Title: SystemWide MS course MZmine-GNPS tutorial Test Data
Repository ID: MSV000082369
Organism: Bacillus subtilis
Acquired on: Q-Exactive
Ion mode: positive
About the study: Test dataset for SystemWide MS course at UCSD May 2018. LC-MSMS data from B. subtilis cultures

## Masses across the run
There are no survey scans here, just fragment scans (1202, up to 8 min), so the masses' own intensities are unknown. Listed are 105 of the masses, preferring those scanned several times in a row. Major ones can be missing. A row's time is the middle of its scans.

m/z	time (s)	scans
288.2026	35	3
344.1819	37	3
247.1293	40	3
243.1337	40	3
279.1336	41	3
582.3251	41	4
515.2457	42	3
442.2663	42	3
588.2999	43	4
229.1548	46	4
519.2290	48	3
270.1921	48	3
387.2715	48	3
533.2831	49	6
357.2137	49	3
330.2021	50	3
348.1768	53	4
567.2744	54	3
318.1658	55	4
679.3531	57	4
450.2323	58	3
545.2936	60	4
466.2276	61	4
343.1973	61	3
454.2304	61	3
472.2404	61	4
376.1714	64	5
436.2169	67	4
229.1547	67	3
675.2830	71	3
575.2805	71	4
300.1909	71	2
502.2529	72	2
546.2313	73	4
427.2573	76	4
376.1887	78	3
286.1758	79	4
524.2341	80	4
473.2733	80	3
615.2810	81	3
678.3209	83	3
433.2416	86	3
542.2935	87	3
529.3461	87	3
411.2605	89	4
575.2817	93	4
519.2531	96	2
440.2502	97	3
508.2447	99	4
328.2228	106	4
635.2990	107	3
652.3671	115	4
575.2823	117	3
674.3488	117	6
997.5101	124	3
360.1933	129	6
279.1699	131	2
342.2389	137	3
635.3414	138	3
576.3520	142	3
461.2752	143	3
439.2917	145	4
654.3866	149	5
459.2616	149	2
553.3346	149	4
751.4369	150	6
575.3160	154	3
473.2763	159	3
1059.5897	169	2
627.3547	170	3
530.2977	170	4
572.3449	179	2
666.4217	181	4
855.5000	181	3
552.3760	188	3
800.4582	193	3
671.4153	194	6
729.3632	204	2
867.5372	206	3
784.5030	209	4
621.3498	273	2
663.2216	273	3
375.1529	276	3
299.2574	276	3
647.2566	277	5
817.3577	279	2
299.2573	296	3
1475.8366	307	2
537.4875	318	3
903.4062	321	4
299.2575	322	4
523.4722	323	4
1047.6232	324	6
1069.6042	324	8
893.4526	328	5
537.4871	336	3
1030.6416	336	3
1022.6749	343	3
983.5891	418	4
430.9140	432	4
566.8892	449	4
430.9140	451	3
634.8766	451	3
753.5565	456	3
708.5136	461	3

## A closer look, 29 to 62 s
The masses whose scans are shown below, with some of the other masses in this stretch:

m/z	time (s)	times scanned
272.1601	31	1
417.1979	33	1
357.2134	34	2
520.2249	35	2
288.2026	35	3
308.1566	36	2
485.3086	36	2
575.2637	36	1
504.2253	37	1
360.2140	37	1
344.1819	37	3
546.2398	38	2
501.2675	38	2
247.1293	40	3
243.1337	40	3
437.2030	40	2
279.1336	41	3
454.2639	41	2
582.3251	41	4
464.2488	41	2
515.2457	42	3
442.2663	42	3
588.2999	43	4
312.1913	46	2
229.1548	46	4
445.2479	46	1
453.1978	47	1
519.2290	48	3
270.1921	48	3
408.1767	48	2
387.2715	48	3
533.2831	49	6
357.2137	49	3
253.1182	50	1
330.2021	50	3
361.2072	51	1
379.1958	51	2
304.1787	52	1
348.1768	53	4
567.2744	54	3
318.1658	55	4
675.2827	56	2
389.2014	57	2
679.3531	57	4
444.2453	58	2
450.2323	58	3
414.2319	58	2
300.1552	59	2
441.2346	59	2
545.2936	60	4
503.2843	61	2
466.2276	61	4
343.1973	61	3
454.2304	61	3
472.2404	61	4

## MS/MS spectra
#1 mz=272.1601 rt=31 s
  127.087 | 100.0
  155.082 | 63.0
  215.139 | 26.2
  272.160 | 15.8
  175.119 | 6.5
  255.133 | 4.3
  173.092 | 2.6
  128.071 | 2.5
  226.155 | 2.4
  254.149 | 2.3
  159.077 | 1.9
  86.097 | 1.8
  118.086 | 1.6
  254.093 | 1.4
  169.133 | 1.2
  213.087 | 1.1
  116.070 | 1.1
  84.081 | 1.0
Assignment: [M+H]+ of C12H21N3O4; probably Gly-Pro-Val, CC(C)C(NC(=O)C1CCCN1C(=O)CN)C(=O)O or a near isomer. (p = 0.74).
Annotated peaks: 127.087 = C6H11N2O+ (C6H11NO3 lost); 155.082 = C7H11N2O2+ (C5H11NO2 lost); 215.139 = C10H19N2O3+ (C2H3NO lost); 272.160 = precursor

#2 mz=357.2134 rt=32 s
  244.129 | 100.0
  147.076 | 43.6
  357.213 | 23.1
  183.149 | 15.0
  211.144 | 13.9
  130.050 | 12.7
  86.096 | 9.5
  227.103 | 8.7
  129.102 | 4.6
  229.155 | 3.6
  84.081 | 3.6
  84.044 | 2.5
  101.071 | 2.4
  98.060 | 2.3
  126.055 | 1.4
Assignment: Tentatively Ile-Pro-Gln, CCC(C)C(N)C(=O)N1CCCC1C(=O)NC(CCC(N)=O)C(=O)O or a related isomer (C16H28N4O5, [M+H]+). (p = 0.53).
Ranked candidates for C16H28N4O5 [M+H]+: Ile-Pro-Gln, CCC(C)C(N)C(=O)N1CCCC1C(=O)NC(CCC(N)=O)C(=O)O: 0.38; Leu-Pro-Gln, CC(C)CC(N)C(=O)N1CCCC1C(=O)NC(CCC(N)=O)C(=O)O: 0.20; none of these: 0.42
Annotated peaks: 86.096 = C5H12N+; 129.102 = C6H13N2O+; 130.050 = C5H8NO3+; 147.076 = C5H11N2O3+; 183.149 = C10H19N2O+ (C6H10N2O4 lost); 211.144 = C11H19N2O2+ (C5H10N2O3 lost); 227.103 = C10H15N2O4+ (C6H14N2O lost); 244.129 = C10H18N3O4+ (C6H11NO lost); 357.213 = precursor

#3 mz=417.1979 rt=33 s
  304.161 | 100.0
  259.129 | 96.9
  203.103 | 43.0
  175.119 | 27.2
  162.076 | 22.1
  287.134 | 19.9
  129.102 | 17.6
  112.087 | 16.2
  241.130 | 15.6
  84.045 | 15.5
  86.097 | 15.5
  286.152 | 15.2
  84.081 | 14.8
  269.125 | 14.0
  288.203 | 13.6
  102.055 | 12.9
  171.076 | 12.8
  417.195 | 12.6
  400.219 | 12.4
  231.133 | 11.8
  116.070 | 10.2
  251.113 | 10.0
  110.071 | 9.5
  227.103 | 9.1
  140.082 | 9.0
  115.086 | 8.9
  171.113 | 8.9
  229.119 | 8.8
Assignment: Ion formula C17H29N4O8+; adduct and structure open. Another ion of the same compound would help confirm this. (p = 0.95).
Annotated peaks: 84.045 = C4H6NO+; 84.081 = C5H10N+; 86.097 = C5H12N+; 102.055 = C4H8NO2+; 110.071 = C5H8N3+; 112.087 = C5H10N3+; 115.086 = C5H11N2O+; 116.070 = C5H10NO2+; 129.102 = C6H13N2O+; 140.082 = C6H10N3O+; 162.076 = C6H12NO4+; 171.076 = C7H11N2O3+; 171.113 = C8H15N2O2+; 175.119 = C6H15N4O2+; 203.103 = C8H15N2O4+; 227.103 = C10H15N2O4+ (C7H14N2O4 lost); 229.119 = C10H17N2O4+ (C7H12N2O4 lost); 231.133 = C10H19N2O4+ (C7H10N2O4 lost); 241.130 = C10H17N4O3+ (C7H12O5 lost); 259.129 = C11H19N2O5+ (C6H10N2O3 lost); 269.125 = C11H17N4O4+ (C6H12O4 lost); 286.152 = C13H22N2O5+•; 287.134 = C11H19N4O5+ (C6H10O3 lost); 417.195 = precursor

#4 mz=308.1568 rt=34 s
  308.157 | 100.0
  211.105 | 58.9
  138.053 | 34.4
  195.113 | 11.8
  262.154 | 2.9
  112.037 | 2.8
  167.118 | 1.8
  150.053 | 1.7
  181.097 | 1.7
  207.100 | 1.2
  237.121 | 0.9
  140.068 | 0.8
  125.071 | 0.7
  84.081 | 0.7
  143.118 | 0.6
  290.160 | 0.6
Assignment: C13H23N3NaO4+; most likely C13H23N3O4 as [M+Na]+. No structure assigned. (p = 0.80).
Ranked candidates for C13H23N3O4 [M+Na]+: Ala-Val-Pro, CC(N)C(=O)NC(C(=O)N1CCCC1C(=O)O)C(C)C: 0.49; none of these: 0.51
Annotated peaks: 112.037 = C3H7NNaO2+ (C10H16N2O2 lost); 138.053 = C5H9NNaO2+ (C8H14N2O2 lost); 195.113 = C10H15N2O2+ (C3H8NNaO2 lost); 211.105 = C8H16N2NaO3+ (C5H7NO lost); 308.157 = precursor

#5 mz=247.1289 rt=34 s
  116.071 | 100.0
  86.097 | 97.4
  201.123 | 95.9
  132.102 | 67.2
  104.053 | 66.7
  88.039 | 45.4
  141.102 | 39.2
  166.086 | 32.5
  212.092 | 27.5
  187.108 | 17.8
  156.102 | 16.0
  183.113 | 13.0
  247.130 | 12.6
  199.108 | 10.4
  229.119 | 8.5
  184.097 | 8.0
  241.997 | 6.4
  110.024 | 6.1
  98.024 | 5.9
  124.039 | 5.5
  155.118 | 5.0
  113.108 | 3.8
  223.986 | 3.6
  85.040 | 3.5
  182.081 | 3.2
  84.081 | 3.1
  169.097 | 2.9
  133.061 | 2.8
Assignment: Tentatively Asp-Ile, CCC(C)C(NC(=O)C(N)CC(=O)O)C(=O)O or a related isomer (C10H18N2O5, [M+H]+). (p = 0.62).
Annotated peaks: 86.097 = C5H12N+ (C5H7NO5 lost); 88.039 = C3H6NO2+ (C7H13NO3 lost); 98.024 = C4H4NO2+ (C6H15NO3 lost); 110.024 = C5H4NO2+; 116.071 = C5H10NO2+ (C5H9NO3 lost); 124.039 = C6H6NO2+; 132.102 = C6H14NO2+ (C4H5NO3 lost); 141.102 = C7H13N2O+ (C3H6O4 lost); 155.118 = C8H15N2O+ (C2H4O4 lost); 156.102 = C8H14NO2+ (C2H5NO3 lost); 166.086 = C9H12NO2+; 183.113 = C9H15N2O2+ (CH2O2 + H2O lost); 184.097 = C9H14NO3+ (CH5NO2 lost); 187.108 = C8H15N2O3+ (C2H4O2 lost); 199.108 = C9H15N2O3+ (CH4O2 lost); 201.123 = C9H17N2O3+ (CH2O2 lost); 212.092 = C10H14NO4+ (H2O + NH3 lost); 229.119 = C10H17N2O4+ (H2O lost); 247.130 = precursor

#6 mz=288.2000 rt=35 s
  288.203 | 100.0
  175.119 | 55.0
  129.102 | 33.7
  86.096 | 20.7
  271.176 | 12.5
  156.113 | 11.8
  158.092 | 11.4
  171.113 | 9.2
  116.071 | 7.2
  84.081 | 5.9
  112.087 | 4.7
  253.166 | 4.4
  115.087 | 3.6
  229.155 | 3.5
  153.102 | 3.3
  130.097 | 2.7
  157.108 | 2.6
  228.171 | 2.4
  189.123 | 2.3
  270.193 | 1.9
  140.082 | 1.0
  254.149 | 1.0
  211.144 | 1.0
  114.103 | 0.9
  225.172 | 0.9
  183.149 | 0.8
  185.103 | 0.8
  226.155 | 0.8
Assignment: By mass alone: 116.071 C5H10NO2+, 86.096 C5H12N+, 84.081 C5H10N+. Often a marker: 86.096 (leucine or isoleucine immonium); isomers are possible. Formula: undetermined. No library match.

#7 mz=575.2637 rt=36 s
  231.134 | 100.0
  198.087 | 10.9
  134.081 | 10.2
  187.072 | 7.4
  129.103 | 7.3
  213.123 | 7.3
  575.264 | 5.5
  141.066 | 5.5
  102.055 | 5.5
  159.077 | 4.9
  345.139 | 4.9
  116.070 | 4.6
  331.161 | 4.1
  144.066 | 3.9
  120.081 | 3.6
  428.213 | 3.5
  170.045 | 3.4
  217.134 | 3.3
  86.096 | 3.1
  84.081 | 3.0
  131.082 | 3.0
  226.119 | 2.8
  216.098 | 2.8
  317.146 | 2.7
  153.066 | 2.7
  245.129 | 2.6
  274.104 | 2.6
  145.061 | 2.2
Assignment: By mass alone: 141.066 C6H9N2O2+, 134.081 C5H12NO3+, 129.103 C6H13N2O+, 102.055 C4H8NO2+. Formula: undetermined. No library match.

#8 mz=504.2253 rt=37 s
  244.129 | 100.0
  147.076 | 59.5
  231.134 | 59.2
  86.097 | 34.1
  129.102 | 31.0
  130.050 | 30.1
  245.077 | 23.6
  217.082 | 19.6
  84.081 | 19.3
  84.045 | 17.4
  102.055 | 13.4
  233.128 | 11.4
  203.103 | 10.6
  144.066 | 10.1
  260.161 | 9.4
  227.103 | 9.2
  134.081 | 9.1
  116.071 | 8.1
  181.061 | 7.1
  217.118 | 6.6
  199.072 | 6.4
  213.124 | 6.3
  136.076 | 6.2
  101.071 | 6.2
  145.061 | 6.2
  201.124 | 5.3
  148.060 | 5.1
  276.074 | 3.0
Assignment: By mass alone: 148.060 C5H10NO4+, 147.076 C5H11N2O3+, 145.061 C5H9N2O3+, 144.066 C6H10NO3+, 136.076 C8H10NO+, 134.081 C5H12NO3+, 130.050 C5H8NO3+, 129.102 C6H13N2O+, 116.071 C5H10NO2+, 102.055 C4H8NO2+, 101.071 C4H9N2O+, 86.097 C5H12N+, 84.081 C5H10N+, 84.045 C4H6NO+. Often a marker: 86.097 (leucine or isoleucine immonium), 84.081 (lysine or pipecolate immonium), 84.045 (glutamate or glutamine fragment); isomers are possible. Formula: undetermined. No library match.

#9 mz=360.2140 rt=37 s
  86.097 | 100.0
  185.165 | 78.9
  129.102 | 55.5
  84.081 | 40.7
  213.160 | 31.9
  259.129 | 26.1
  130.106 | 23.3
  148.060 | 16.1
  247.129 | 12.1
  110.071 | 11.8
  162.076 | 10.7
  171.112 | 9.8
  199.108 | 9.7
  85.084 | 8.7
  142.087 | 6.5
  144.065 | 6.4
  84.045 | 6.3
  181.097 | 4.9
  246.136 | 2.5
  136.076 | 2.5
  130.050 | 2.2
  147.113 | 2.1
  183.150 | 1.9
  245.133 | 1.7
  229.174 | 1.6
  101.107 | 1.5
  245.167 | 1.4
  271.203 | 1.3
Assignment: C16H30N3O6+; most likely C16H29N3O6 as [M+H]+. No structure assigned. (p = 0.94). Class: Polypeptides.
Ranked candidates for C16H29N3O6 [M+H]+: Leu-Val-Glu, CC(C)CC(N)C(=O)NC(C(=O)NC(CCC(=O)O)C(=O)O)C(C)C: 0.18; Ile-Val-Glu, CCC(C)C(N)C(=O)NC(C(=O)NC(CCC(=O)O)C(=O)O)C(C)C: 0.09; Val-Leu-Glu, CC(C)CC(NC(=O)C(N)C(C)C)C(=O)NC(CCC(=O)O)C(=O)O: 0.04; none of these: 0.69
Annotated peaks: 84.045 = C4H6NO+; 84.081 = C5H10N+; 86.097 = C5H12N+; 110.071 = C5H8N3+; 129.102 = C6H13N2O+; 142.087 = C7H12NO2+; 144.065 = C6H10NO3+; 148.060 = C5H10NO4+; 162.076 = C6H12NO4+ (C10H18N2O2 lost); 171.112 = C8H15N2O2+ (C8H15NO4 lost); 181.097 = C9H13N2O2+ (C7H17NO4 lost); 185.165 = C10H21N2O+ (C6H9NO5 lost); 199.108 = C9H15N2O3+ (C7H15NO3 lost); 213.160 = C11H21N2O2+ (C5H9NO4 lost); 247.129 = C10H19N2O5+ (C6H11NO lost); 259.129 = C11H19N2O5+ (C5H11NO lost)

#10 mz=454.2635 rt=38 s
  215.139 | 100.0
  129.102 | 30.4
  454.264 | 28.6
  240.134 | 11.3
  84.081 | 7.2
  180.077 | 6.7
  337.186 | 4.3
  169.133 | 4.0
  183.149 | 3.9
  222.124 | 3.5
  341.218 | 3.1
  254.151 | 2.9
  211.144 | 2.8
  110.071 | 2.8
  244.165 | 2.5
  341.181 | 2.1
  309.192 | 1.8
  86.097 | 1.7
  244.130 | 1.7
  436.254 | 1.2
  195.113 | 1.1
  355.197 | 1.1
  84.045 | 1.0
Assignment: By mass alone: 129.102 C6H13N2O+, 84.081 C5H10N+. Candidate ion formulas, none certain: C19H37N5NaO6+ 0.12. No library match.

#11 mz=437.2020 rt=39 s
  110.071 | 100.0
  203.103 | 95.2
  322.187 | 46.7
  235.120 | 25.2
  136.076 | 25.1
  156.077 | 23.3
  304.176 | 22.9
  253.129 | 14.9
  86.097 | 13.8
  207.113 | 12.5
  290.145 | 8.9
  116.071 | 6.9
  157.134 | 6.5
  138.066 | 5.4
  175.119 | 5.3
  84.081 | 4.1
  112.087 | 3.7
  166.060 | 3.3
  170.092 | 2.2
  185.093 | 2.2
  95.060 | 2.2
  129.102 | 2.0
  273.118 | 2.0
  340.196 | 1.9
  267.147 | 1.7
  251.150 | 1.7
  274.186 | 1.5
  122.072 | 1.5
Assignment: C20H29N4O7+; most likely C20H28N4O7 as [M+H]+. No structure assigned. (p = 0.84). Class: Polypeptides. This scan alone may not settle the call.
Ranked candidates for C20H28N4O7 [M+H]+: CC(NC(=O)C(N)Cc1ccc(O)cc1)C(=O)N1CCCC1C(=O)NC(CO)C(=O)O (in silico): 0.12; CC(N)C(=O)NC(Cc1ccc(O)cc1)C(=O)N1CCCC1C(=O)NC(CO)C(=O)O (in silico): 0.03; none of these: 0.85
Annotated peaks: 84.081 = C5H10N+; 86.097 = C5H12N+; 110.071 = C5H8N3+; 116.071 = C5H10NO2+; 136.076 = C8H10NO+; 138.066 = C6H8N3O+; 156.077 = C6H10N3O2+; 157.134 = C8H17N2O+; 175.119 = C6H15N4O2+; 203.103 = C8H15N2O4+; 207.113 = C11H15N2O2+; 235.120 = C11H15N4O2+; 253.129 = C11H17N4O3+ (C9H12O4 lost); 304.176 = C14H26NO6+ (C6H3N3O lost)

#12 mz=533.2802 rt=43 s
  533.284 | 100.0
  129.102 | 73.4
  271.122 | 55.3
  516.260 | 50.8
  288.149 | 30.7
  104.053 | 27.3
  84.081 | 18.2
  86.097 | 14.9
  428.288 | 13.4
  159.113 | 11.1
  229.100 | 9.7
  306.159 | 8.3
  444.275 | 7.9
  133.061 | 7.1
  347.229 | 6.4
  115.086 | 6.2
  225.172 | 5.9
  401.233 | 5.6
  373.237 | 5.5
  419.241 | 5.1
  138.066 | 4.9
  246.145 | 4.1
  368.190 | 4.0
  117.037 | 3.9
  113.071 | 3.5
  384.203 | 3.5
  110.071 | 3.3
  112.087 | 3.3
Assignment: By mass alone: 159.113 C7H15N2O2+, 138.066 C6H8N3O+, 129.102 C6H13N2O+, 115.086 C5H11N2O+, 86.097 C5H12N+, 84.081 C5H10N+. Often a marker: 86.097 (leucine or isoleucine immonium), 84.081 (lysine or pipecolate immonium); isomers are possible. Formula: undetermined. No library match.

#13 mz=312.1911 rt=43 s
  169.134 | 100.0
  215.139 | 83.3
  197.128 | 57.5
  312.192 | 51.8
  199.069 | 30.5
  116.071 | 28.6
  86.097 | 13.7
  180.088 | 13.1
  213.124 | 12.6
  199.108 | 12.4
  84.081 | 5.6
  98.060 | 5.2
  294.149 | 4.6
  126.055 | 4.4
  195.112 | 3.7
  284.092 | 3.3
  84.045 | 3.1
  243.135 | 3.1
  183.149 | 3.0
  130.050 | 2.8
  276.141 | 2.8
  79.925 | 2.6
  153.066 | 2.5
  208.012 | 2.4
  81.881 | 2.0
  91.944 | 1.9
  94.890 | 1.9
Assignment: Tentatively Val-pro-pro, CC(C)C(N)C(=O)N1CCCC1C(=O)N1CCCC1C(=O)O or a related isomer (C15H25N3O4, [M+H]+). (p = 0.52).
Ranked candidates for C15H25N3O4 [M+H]+: Val-pro-pro, CC(C)C(N)C(=O)N1CCCC1C(=O)N1CCCC1C(=O)O: 0.35; none of these: 0.65
Annotated peaks: 84.081 = C5H10N+; 86.097 = C5H12N+; 98.060 = C5H8NO+; 116.071 = C5H10NO2+ (C10H16N2O2 lost); 126.055 = C6H8NO2+ (C9H18N2O2 lost); 169.134 = C9H17N2O+ (C6H9NO3 lost); 197.128 = C10H17N2O2+ (C5H9NO2 lost); 199.108 = C9H15N2O3+ (C6H11NO lost); 213.124 = C10H17N2O3+ (C5H9NO lost); 215.139 = C10H19N2O3+ (C5H7NO lost); 312.192 = precursor

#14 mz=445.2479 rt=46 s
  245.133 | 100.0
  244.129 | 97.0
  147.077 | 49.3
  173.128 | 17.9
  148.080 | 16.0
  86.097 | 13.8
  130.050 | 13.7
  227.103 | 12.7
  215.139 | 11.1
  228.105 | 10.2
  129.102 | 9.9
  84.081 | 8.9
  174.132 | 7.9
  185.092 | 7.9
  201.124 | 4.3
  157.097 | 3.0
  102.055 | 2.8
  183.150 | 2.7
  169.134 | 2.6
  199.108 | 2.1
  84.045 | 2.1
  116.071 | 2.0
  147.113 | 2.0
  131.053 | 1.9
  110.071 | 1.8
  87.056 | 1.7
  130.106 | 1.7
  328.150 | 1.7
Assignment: By mass alone: 173.128 C8H17N2O2+, 147.077 C5H11N2O3+, 130.050 C5H8NO3+, 129.102 C6H13N2O+, 86.097 C5H12N+, 84.081 C5H10N+. Candidate ion formulas, none certain: C20H37N4O5S+ 0.30. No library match.

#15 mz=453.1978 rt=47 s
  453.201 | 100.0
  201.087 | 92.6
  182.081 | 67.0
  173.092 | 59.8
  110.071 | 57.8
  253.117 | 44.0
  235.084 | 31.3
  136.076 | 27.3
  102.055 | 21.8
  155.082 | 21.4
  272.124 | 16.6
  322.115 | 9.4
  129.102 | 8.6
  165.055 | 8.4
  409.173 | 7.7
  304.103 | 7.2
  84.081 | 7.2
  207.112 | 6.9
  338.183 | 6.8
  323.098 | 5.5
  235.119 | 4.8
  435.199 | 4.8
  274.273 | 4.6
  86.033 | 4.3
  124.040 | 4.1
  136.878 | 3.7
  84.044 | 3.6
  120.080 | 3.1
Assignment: By mass alone: 173.092 C7H13N2O3+, 155.082 C7H11N2O2+, 136.076 C8H10NO+, 129.102 C6H13N2O+, 110.071 C5H8N3+, 102.055 C4H8NO2+, 84.081 C5H10N+. Often a marker: 136.076 (tyrosine immonium), 110.071 (histidine immonium); isomers are possible. Candidate ion formulas, none certain: C20H29N4O8+ 0.31. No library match.

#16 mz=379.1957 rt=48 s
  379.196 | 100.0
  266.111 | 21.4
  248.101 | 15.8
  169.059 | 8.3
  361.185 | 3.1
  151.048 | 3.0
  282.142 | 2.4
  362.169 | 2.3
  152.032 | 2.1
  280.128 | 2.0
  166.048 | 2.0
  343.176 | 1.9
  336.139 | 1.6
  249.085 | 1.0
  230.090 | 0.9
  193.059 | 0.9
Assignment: C16H28N4NaO5+; most likely C16H28N4O5 as [M+Na]+. No structure assigned. (p = 0.85).
Annotated peaks: 151.048 = C5H8N2NaO2+; 152.032 = C5H7NNaO3+; 166.048 = C6H9NNaO3+; 169.059 = C5H10N2NaO3+; 193.059 = C7H10N2NaO3+ (C9H18N2O2 lost); 230.090 = C10H13N3NaO2+ (C6H15NO3 lost); 248.101 = C10H15N3NaO3+ (C6H13NO2 lost); 249.085 = C10H14N2NaO4+ (C6H14N2O lost); 266.111 = C10H17N3NaO4+ (C6H11NO lost); 280.128 = C11H19N3NaO4+ (C5H9NO lost); 282.142 = C11H21N3NaO4+ (C5H7NO lost); 361.185 = C16H26N4NaO4+ (H2O lost); 362.169 = C16H25N3NaO5+ (NH3 lost); 379.196 = precursor

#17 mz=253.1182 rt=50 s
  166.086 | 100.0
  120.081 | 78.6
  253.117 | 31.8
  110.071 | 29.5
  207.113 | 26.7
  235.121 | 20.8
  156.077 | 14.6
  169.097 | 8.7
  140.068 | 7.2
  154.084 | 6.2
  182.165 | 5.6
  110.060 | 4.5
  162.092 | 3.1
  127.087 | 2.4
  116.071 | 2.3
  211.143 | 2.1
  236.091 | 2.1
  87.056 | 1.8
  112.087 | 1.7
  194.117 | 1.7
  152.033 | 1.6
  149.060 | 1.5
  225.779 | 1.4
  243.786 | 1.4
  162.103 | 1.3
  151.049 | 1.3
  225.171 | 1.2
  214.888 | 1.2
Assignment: Ion formula probably C12H17N2O4+. This spectrum alone may not be enough to confirm it. (p = 0.62).
Ranked candidates for C12H16N2O4 [M+H]+: H-Phe-Ser-OH, NC(Cc1ccccc1)C(=O)NC(CO)C(=O)O: 0.32; none of these: 0.68
Annotated peaks: 110.060 = C6H8NO+ (C6H9NO3 lost); 120.081 = C8H10N+ (C4H7NO4 lost); 166.086 = C9H12NO2+ (C3H5NO2 lost); 169.097 = C8H13N2O2+ (C4H4O2 lost); 207.113 = C11H15N2O2+ (CH2O2 lost); 253.117 = precursor

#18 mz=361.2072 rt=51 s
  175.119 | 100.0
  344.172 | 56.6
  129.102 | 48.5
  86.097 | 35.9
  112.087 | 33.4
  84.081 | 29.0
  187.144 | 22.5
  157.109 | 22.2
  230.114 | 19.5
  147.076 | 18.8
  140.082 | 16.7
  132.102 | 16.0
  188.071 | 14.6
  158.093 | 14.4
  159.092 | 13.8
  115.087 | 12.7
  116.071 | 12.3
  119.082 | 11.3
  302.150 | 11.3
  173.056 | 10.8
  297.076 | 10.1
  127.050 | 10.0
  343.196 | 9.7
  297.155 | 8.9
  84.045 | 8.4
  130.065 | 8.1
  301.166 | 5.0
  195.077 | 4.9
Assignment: By mass alone: 173.056 C6H9N2O4+, 159.092 C10H11N2+, 158.093 C6H12N3O2+, 157.109 C6H13N4O+, 147.076 C5H11N2O3+, 140.082 C6H10N3O+, 132.102 C6H14NO2+, 130.065 C9H8N+, 129.102 C6H13N2O+, 127.050 C5H7N2O2+, 119.082 C4H11N2O2+, 116.071 C5H10NO2+, 115.087 C5H11N2O+, 112.087 C5H10N3+, 86.097 C5H12N+, 84.081 C5H10N+, 84.045 C4H6NO+. Often a marker: 86.097 (leucine or isoleucine immonium), 84.081 (lysine or pipecolate immonium); isomers are possible. Formula: undetermined. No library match.

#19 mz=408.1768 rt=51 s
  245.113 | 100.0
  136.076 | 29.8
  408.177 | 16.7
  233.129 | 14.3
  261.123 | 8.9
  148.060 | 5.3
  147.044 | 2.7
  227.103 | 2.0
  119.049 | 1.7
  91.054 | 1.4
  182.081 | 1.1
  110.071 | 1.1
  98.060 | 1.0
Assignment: [M+H]+ of C19H25N3O7; probably Tyr-Pro-Glu, NC(Cc1ccc(O)cc1)C(=O)N1CCCC1C(=O)NC(CCC(=O)O)C(=O)O or a near isomer. (p = 0.77).
Annotated peaks: 136.076 = C8H10NO+; 148.060 = C5H10NO4+; 233.129 = C13H17N2O2+ (C6H9NO5 lost); 245.113 = C10H17N2O5+ (C9H9NO2 lost); 261.123 = C14H17N2O3+ (C5H9NO4 lost); 408.177 = precursor

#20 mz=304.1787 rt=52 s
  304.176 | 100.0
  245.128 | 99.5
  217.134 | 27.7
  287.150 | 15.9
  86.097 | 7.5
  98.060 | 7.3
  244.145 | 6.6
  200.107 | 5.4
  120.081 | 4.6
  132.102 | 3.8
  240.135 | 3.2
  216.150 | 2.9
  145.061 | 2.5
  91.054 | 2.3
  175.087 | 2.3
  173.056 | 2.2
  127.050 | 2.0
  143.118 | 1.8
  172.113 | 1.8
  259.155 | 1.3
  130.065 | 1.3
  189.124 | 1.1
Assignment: By mass alone: 98.060 C5H8NO+, 86.097 C5H12N+. Formula: undetermined. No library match.

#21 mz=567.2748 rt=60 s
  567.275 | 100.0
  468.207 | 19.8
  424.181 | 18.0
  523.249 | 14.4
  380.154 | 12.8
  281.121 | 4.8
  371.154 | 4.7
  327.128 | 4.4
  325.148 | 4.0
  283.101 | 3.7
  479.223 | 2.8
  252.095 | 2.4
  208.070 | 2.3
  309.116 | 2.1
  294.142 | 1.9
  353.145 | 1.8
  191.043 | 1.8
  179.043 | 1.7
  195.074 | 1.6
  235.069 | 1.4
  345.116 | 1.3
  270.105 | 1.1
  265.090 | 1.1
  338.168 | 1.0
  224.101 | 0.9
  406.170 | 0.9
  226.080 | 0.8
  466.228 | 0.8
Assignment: C23H40N6NaO9+; most likely C23H40N6O9 as [M+Na]+. No structure assigned. (p = 0.83).
Ranked candidates for C23H40N6O9 [M+Na]+: CC(C)C(NC(=O)C1CCCN1C(=O)C(NC(=O)C(CCC(N)=O)NC(=O)C(N)C(C)O)C(C)O)C(=O)O (in silico): 0.18; none of these: 0.82
Annotated peaks: 179.043 = C6H8N2NaO3+; 191.043 = C7H8N2NaO3+; 195.074 = C7H12N2NaO3+; 208.070 = C7H11N3NaO3+; 224.101 = C8H15N3NaO3+; 226.080 = C7H13N3NaO4+; 252.095 = C9H15N3NaO4+; 283.101 = C9H16N4NaO5+; 327.128 = C11H20N4NaO6+; 371.154 = C13H24N4NaO7+ (C10H16N2O2 lost); 380.154 = C14H23N5NaO6+ (C9H17NO3 lost); 406.170 = C16H25N5NaO6+ (C7H15NO3 lost); 424.181 = C16H27N5NaO7+ (C7H13NO2 lost); 466.228 = C19H33N5NaO7+ (C4H7NO2 lost); 468.207 = C18H31N5NaO8+ (C5H9NO lost); 479.223 = C19H32N6NaO7+ (C4H8O2 lost); 523.249 = C21H36N6NaO8+ (C2H4O lost); 567.275 = precursor

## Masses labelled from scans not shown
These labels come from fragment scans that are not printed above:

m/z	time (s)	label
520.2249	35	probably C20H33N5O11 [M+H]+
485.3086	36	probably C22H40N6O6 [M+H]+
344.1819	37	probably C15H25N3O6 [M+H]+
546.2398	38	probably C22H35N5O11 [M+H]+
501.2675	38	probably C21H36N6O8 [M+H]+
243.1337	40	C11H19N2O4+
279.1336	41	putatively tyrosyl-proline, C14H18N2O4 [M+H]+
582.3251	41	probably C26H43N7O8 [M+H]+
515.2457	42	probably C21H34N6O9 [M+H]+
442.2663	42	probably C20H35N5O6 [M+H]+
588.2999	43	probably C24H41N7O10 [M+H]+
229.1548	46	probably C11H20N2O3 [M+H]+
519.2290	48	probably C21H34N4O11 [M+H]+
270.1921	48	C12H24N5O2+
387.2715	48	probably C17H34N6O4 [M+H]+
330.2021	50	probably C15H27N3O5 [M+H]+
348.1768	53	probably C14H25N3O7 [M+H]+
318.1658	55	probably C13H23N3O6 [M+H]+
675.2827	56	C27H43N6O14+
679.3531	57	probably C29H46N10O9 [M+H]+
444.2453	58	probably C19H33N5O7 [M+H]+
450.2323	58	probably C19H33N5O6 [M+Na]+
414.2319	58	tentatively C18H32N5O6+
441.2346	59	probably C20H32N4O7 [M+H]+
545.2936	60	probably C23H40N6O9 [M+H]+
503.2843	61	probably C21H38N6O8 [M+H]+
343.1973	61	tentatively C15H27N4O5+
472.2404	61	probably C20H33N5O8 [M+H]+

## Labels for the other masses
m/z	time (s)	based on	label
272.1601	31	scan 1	likely Gly-Pro-Val or an isomer, C12H21N3O4 [M+H]+
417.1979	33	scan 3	probably C17H29N4O8+
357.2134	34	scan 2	tentatively Ile-Pro-Gln or an isomer, C16H28N4O5 [M+H]+
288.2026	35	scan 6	no label
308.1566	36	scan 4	probably C13H23N3O4 [M+Na]+
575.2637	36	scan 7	no label
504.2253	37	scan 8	no label
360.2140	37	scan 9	probably C16H29N3O6 [M+H]+
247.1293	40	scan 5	tentatively Asp-Ile or an isomer, C10H18N2O5 [M+H]+
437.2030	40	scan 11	probably C20H28N4O7 [M+H]+
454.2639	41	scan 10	no label
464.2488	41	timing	probably [M+Na]+ of the molecule that gives 442.2663 (C20H35N5O6)
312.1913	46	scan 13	tentatively Val-pro-pro or an isomer, C15H25N3O4 [M+H]+
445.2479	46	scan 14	no label
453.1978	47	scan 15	no label
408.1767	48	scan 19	likely Tyr-Pro-Glu or an isomer, C19H25N3O7 [M+H]+
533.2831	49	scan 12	no label
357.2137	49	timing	probably [M+H]+ of the molecule that gives 379.1958 (C16H28N4O5)
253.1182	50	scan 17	tentatively C12H17N2O4+
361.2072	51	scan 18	no label
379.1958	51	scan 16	probably C16H28N4O5 [M+Na]+
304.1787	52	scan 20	no label
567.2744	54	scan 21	probably C23H40N6O9 [M+Na]+
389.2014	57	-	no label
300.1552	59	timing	probably [M+H-H2O]+ of the molecule that gives 318.1658 (C13H23N3O6)
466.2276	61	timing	probably [M+Na]+ of the molecule that gives 444.2453 (C19H33N5O7)
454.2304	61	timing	probably [M+H-H2O]+ of the molecule that gives 472.2404 (C20H33N5O8)

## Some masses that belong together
- At 42 s, 2 masses probably come from one molecule, C20H35N5O6: 442.2663 [M+H]+ and 464.2488 [M+Na]+.
- At 51 s, 2 masses probably come from one molecule, C16H28N4O5: 379.1958 [M+Na]+ and 357.2137 [M+H]+.
- At 55 s, 2 masses probably come from one molecule, C13H23N3O6: 318.1658 [M+H]+ and 300.1552 [M+H-H2O]+.
- At 58 s, 2 masses probably come from one molecule, C19H33N5O7: 444.2453 [M+H]+ and 466.2276 [M+Na]+.
- At 61 s, 2 masses probably come from one molecule, C20H33N5O8: 472.2404 [M+H]+ and 454.2304 [M+H-H2O]+.